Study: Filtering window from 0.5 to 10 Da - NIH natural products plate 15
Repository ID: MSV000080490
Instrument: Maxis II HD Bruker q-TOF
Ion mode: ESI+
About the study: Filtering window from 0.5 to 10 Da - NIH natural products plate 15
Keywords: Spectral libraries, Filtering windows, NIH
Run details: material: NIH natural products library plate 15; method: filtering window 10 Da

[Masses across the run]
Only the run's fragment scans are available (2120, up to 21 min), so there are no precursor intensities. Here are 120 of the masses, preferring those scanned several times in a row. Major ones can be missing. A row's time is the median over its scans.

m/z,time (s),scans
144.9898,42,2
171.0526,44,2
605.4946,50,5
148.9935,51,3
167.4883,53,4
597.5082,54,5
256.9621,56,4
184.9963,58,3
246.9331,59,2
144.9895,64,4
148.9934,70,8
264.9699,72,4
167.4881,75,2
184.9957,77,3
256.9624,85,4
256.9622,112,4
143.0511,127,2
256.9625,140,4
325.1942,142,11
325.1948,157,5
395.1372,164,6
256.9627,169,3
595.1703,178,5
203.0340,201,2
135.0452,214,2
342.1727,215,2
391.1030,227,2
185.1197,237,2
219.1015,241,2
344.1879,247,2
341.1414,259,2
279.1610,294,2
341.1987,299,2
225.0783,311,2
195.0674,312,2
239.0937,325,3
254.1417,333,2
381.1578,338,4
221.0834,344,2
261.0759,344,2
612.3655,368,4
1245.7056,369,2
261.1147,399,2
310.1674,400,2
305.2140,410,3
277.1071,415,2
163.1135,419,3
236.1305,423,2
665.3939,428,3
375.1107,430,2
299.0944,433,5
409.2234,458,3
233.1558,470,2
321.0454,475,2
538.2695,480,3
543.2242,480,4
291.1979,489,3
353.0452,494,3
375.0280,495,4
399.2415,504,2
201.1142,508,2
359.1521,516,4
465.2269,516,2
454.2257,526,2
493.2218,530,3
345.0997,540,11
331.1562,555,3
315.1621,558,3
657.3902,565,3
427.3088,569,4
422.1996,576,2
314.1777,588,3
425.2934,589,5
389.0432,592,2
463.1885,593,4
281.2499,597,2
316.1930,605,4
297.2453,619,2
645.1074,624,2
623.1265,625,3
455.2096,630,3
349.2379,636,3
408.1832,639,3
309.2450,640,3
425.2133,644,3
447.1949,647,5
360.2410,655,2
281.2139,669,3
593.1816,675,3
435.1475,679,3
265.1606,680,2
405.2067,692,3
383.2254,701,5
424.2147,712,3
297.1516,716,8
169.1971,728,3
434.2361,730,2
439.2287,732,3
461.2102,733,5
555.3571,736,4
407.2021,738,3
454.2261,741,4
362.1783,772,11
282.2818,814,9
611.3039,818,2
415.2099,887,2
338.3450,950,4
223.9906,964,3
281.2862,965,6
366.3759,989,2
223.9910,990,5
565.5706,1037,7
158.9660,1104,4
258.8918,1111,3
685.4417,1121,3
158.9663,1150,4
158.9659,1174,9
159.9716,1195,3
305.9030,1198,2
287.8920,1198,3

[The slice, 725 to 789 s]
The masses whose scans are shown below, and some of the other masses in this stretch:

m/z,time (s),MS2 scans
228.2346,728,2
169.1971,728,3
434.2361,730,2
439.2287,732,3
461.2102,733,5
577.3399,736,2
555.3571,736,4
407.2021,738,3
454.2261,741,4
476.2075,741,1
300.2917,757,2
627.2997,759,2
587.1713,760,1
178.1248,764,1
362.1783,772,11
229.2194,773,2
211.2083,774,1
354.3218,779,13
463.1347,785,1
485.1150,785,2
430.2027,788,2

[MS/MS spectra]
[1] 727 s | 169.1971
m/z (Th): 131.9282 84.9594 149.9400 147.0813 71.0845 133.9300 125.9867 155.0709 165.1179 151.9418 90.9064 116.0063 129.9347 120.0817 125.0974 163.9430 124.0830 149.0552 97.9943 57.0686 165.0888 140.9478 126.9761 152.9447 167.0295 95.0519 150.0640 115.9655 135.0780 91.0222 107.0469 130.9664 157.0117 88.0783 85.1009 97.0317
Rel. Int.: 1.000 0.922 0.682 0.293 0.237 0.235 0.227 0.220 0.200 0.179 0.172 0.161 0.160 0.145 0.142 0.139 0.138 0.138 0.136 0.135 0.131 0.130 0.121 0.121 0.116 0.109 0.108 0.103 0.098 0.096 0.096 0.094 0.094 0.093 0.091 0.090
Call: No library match. Formula: undetermined.

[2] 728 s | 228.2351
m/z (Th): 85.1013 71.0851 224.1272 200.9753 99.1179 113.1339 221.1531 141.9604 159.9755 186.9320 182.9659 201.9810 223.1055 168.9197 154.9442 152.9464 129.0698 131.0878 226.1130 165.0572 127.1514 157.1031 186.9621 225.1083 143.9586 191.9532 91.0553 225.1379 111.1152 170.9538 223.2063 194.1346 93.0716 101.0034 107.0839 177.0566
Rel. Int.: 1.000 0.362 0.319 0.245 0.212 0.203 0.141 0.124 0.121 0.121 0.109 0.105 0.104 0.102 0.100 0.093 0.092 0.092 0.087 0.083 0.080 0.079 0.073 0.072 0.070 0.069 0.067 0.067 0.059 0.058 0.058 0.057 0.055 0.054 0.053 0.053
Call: The ion is C14H30NO+. A better scan would help confirm this.

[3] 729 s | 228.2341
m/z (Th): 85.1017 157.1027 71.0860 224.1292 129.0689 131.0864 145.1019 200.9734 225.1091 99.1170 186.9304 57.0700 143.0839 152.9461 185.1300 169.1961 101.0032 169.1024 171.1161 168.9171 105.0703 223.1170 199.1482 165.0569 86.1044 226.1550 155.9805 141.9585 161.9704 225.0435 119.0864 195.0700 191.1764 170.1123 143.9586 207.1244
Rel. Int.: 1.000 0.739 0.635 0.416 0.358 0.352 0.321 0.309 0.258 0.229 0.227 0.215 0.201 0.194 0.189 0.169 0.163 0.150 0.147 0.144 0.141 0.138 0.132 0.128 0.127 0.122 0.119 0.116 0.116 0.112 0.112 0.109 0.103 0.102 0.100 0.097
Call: Ion formula probably C14H30NO+. Some main peaks are unassigned, so the spectrum may be mixed.

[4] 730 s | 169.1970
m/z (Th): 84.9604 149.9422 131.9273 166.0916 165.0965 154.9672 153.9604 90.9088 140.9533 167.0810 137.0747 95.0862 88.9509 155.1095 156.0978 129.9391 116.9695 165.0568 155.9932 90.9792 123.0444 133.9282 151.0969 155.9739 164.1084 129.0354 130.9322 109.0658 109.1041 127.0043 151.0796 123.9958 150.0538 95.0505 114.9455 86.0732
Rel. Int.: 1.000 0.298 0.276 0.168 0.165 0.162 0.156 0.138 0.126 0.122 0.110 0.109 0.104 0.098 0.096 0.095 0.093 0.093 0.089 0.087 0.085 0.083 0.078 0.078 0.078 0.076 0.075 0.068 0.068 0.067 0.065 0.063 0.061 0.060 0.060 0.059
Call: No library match. Formula: undetermined.

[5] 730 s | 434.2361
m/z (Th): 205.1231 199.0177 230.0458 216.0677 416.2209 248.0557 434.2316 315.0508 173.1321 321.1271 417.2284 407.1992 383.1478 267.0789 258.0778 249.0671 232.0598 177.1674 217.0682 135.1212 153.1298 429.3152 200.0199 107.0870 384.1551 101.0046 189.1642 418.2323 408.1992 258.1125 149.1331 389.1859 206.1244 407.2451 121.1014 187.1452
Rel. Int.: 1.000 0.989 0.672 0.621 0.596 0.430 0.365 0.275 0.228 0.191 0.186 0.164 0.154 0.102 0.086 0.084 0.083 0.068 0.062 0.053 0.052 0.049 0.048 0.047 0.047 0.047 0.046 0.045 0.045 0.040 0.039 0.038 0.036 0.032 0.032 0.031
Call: Likely formula C27H31NO4 ([M+H]+, ion C27H32NO4+). Confidence 0.92.
Fragment ions: 173.1321: C13H17+; 189.1642: C14H21+; 205.1231: C13H17O2+; 230.0458: C12H8NO4+; 232.0598: C12H10NO4+; 258.0778: C14H12NO4+; 258.1125: C15H16NO3+; 321.1271: C24H17O+; 416.2209: C27H30NO3+ (loss of H2O); 434.2316: C27H32NO4+ (precursor)
Possible structures for C27H31NO4 [M+H]+ (probability): Ilicicolin H, CC=CC1C(C(=O)c2c(O)ncc(-c3ccc(O)cc3)c2O)C=C(C)C2CCC(C)CC21 (0.38); CC1CCC2C(C=CC(C)C2(C)C=CC(=O)c2c(O)c(-c3ccc(O)cc3)c[nH]c2=O)C1 (0.12); CC=CC=CCC(C)CCC=C(C)C=CC(=O)c1c(O)c(-c2ccc(O)cc2)c[nH]c1=O (0.06); something else (0.44)

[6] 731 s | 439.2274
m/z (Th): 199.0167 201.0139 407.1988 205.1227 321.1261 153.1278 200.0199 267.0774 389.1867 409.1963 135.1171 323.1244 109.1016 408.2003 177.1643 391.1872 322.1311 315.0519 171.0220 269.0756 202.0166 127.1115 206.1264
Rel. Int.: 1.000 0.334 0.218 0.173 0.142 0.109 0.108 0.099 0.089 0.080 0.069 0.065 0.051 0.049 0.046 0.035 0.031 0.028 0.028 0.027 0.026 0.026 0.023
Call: Likely COC(C)(C)C(O)CCC(C)=CCCC(C)=CCc1c(O)c(Cl)c(C)c(C=O)c1O (C24H35ClO5, [M+H]+). Confidence 0.78. Likely class: Prenol lipids.
Fragment ions: 109.1016: C8H13+; 135.1171: C10H15+; 153.1278: C10H17O+; 177.1643: C13H21+; 199.0167: C9H8ClO3+; 205.1227: C13H17O2+; 267.0774: C14H16ClO3+; 321.1261: C18H22ClO3+; 389.1867: C23H30ClO3+; 407.1988: C23H32ClO4+ (loss of CH4O)
Possible structures for C24H35ClO5 [M+H]+ (probability): COC(C)(C)C(O)CCC(C)=CCCC(C)=CCc1c(O)c(Cl)c(C)c(C=O)c1O (0.78); something else (0.22)

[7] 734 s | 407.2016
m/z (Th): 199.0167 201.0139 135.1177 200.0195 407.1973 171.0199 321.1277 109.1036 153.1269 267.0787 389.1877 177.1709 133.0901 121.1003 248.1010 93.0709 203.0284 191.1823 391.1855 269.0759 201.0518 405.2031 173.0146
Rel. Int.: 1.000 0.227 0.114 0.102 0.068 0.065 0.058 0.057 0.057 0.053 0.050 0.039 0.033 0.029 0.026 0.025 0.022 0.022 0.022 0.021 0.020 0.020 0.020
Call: Tentatively Ilicicolin C, CC(=CCc1c(O)c(Cl)c(C)c(C=O)c1O)CCC1(C)C(C)CCC(=O)C1C or a related isomer (C23H31ClO4, [M+H]+). A better scan would help confirm this. Confidence 0.51.
Fragment ions: 135.1177: C10H15+; 153.1269: C10H17O+; 199.0167: C9H8ClO3+; 267.0787: C14H16ClO3+; 389.1877: C23H30ClO3+ (loss of H2O); 407.1973: C23H32ClO4+ (precursor)
Possible structures for C23H31ClO4 [M+H]+ (probability): Ilicicolin C, CC(=CCc1c(O)c(Cl)c(C)c(C=O)c1O)CCC1(C)C(C)CCC(=O)C1C (0.22); C=C1CCC(O)C(C)(C)C1CCC(C)=CCc1c(O)c(Cl)c(C)c(C=O)c1O (0.11); LL-Z1272alpha epoxide, CC(=CCc1c(O)c(Cl)c(C)c(C=O)c1O)CCC=C(C)CCC1OC1(C)C (0.04); something else (0.63)

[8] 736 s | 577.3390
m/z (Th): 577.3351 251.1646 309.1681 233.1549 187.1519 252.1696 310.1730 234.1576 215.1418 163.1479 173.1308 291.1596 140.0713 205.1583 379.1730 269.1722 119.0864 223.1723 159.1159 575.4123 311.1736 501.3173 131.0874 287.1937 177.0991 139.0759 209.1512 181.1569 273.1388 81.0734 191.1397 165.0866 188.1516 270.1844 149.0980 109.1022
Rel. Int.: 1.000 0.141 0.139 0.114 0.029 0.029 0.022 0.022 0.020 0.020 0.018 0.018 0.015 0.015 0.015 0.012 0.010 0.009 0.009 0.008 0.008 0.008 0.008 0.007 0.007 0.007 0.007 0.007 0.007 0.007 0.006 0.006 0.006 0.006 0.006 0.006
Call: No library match. Formula: undetermined. By mass alone: 163.1479 C12H19+, 140.0713 C7H10NO2+, 119.0864 C9H11+.

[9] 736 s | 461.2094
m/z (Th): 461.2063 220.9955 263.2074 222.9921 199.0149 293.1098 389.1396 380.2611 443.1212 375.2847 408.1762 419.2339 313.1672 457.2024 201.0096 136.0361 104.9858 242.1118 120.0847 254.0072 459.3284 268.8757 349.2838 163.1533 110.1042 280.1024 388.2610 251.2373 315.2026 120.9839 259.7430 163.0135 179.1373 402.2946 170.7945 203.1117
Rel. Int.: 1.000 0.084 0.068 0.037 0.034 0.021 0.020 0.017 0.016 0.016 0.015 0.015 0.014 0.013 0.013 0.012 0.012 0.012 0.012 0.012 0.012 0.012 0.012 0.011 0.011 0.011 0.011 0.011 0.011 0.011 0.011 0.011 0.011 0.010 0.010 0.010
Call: Appears at about the same time as scan 6, and the two masses fit one molecule, C24H35ClO5, as [M+H]+ there and [M+Na]+ here. That would make the ion C24H35ClNaO5+.

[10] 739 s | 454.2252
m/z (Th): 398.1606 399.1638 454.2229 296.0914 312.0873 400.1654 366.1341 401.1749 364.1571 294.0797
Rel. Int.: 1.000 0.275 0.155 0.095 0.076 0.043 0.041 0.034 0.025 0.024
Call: Ion formula probably C26H32NO6+. Confidence 0.68.
Fragment ions: 296.0914: C17H14NO4+; 312.0873: C17H14NO5+; 366.1341: C21H20NO5+ (loss of C5H12O); 398.1606: C22H24NO6+ (loss of C4H8); 454.2229: C26H32NO6+ (precursor)

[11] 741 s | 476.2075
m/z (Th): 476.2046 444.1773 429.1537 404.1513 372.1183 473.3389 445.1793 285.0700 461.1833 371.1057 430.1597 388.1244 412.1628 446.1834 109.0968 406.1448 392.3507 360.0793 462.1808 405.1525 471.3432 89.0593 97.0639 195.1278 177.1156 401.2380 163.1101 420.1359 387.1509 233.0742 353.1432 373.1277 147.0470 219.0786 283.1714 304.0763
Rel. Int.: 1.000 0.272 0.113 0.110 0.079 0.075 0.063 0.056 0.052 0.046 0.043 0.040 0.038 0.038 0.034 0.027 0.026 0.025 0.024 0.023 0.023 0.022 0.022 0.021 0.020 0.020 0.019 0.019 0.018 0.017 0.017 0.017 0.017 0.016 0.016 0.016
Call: Ion formula probably C26H31NNaO6+.

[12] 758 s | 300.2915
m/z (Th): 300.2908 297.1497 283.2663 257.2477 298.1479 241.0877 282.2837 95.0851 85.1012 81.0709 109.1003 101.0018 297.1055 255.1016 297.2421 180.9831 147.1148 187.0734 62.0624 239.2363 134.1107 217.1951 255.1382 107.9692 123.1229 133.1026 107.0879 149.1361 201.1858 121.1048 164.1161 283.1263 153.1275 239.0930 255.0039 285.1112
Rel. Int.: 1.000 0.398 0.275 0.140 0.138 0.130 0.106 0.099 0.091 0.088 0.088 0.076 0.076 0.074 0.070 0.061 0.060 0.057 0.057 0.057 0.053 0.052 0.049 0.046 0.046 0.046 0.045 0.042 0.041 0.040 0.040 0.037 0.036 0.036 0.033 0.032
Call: The ion is C18H38NO2+.

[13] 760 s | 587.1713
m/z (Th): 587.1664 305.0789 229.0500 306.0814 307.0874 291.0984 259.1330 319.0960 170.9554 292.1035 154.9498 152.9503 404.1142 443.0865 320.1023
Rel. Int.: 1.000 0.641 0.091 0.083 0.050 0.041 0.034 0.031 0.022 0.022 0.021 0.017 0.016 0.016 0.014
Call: The ion is C34H28NaO8+. Confidence 0.93.
Fragment ions: 229.0500: C13H9O4+; 259.1330: C16H19O3+; 291.0984: C17H16NaO3+; 305.0789: C17H14NaO4+; 587.1664: C34H28NaO8+ (precursor)

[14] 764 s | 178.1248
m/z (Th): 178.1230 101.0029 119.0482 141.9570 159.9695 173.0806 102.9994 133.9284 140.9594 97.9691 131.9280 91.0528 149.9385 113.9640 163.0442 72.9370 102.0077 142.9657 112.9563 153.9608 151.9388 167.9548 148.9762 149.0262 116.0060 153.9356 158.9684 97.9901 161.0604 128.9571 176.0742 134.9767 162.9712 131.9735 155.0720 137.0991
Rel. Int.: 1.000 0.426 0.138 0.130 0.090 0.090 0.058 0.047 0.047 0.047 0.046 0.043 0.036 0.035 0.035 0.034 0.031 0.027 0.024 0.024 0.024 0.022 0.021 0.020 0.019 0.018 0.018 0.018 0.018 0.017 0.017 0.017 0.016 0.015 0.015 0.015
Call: Ion formula probably C11H16NO+. The call may need more than this one scan.

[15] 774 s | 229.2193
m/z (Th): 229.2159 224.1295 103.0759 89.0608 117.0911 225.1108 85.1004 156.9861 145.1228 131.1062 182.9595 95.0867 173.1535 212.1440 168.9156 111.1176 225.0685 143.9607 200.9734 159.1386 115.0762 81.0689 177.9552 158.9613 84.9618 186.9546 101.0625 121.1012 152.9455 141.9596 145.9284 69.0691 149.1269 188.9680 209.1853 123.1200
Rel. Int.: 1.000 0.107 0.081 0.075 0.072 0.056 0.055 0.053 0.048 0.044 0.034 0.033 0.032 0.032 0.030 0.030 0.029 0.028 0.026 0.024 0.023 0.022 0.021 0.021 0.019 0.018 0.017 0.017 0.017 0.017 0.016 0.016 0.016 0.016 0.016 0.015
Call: The ion is C14H29O2+. A better scan would help confirm this.

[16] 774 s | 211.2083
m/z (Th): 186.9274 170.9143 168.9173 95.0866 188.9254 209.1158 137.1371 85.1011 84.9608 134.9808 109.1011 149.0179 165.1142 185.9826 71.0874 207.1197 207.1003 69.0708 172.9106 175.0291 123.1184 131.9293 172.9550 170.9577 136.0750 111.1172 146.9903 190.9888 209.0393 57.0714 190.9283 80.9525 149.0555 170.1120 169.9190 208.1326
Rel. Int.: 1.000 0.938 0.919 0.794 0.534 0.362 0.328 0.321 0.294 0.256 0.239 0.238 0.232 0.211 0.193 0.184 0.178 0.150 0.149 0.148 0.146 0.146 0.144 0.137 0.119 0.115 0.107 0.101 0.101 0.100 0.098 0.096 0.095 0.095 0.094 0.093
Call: Ion formula probably C14H27O+. A better scan would help confirm this. Some main peaks are unassigned, so the spectrum may be mixed.

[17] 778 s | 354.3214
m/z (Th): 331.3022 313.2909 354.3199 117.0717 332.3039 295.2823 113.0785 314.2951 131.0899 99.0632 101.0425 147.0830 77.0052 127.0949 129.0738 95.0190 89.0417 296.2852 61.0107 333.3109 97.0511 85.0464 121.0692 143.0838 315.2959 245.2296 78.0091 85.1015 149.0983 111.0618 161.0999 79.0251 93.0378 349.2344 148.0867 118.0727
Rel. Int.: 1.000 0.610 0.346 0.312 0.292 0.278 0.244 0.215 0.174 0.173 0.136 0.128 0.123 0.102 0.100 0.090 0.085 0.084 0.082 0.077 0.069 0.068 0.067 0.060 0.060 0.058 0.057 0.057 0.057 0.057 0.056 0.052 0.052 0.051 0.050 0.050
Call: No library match. Formula: undetermined. By mass alone: 97.0511 C3H5N4+, 85.1015 C6H13+.

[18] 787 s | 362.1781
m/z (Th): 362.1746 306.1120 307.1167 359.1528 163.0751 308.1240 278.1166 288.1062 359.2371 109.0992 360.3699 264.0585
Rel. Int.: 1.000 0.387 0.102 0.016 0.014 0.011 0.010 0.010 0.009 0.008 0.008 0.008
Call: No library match. Ranked ion formulas (unconfirmed): C23H24NO3+, score 0.67.

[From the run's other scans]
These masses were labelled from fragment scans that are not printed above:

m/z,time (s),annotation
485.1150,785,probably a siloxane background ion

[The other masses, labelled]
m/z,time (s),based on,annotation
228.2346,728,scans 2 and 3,probably C14H30NO+
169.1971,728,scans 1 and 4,unlabelled
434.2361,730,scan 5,probably C27H31NO4 [M+H]+
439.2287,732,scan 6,"likely COC(C)(C)C(O)CCC(C)=CCCC(C)=CCc1c(O)c(Cl)c(C)c(C=O)c1O, C24H35ClO5 [M+H]+"
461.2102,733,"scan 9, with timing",probably [M+Na]+ of the molecule that gives 439.2287 (C24H35ClO5)
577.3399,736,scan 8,unlabelled
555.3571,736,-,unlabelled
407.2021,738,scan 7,"tentatively Ilicicolin C or an isomer, C23H31ClO4 [M+H]+"
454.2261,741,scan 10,tentatively C26H32NO6+
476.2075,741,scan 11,tentatively C26H31NNaO6+
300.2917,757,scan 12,probably C18H38NO2+
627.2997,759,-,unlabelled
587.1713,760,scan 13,C34H28NaO8+
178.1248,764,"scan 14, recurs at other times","tentatively C11H16NO+ (perhaps background, or a peak's tail)"
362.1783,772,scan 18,unlabelled
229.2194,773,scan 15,probably C14H29O2+
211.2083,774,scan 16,tentatively C14H27O+ (the spectrum may be mixed)
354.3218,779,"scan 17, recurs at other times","unlabelled (perhaps background, or a peak's tail)"
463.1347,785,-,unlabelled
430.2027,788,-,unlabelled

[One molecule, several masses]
- At 732 s, 2 masses probably come from one molecule, likely COC(C)(C)C(O)CCC(C)=CCCC(C)=CCc1c(O)c(Cl)c(C)c(C=O)c1O (C24H35ClO5): 439.2287 [M+H]+ and 461.2102 [M+Na]+.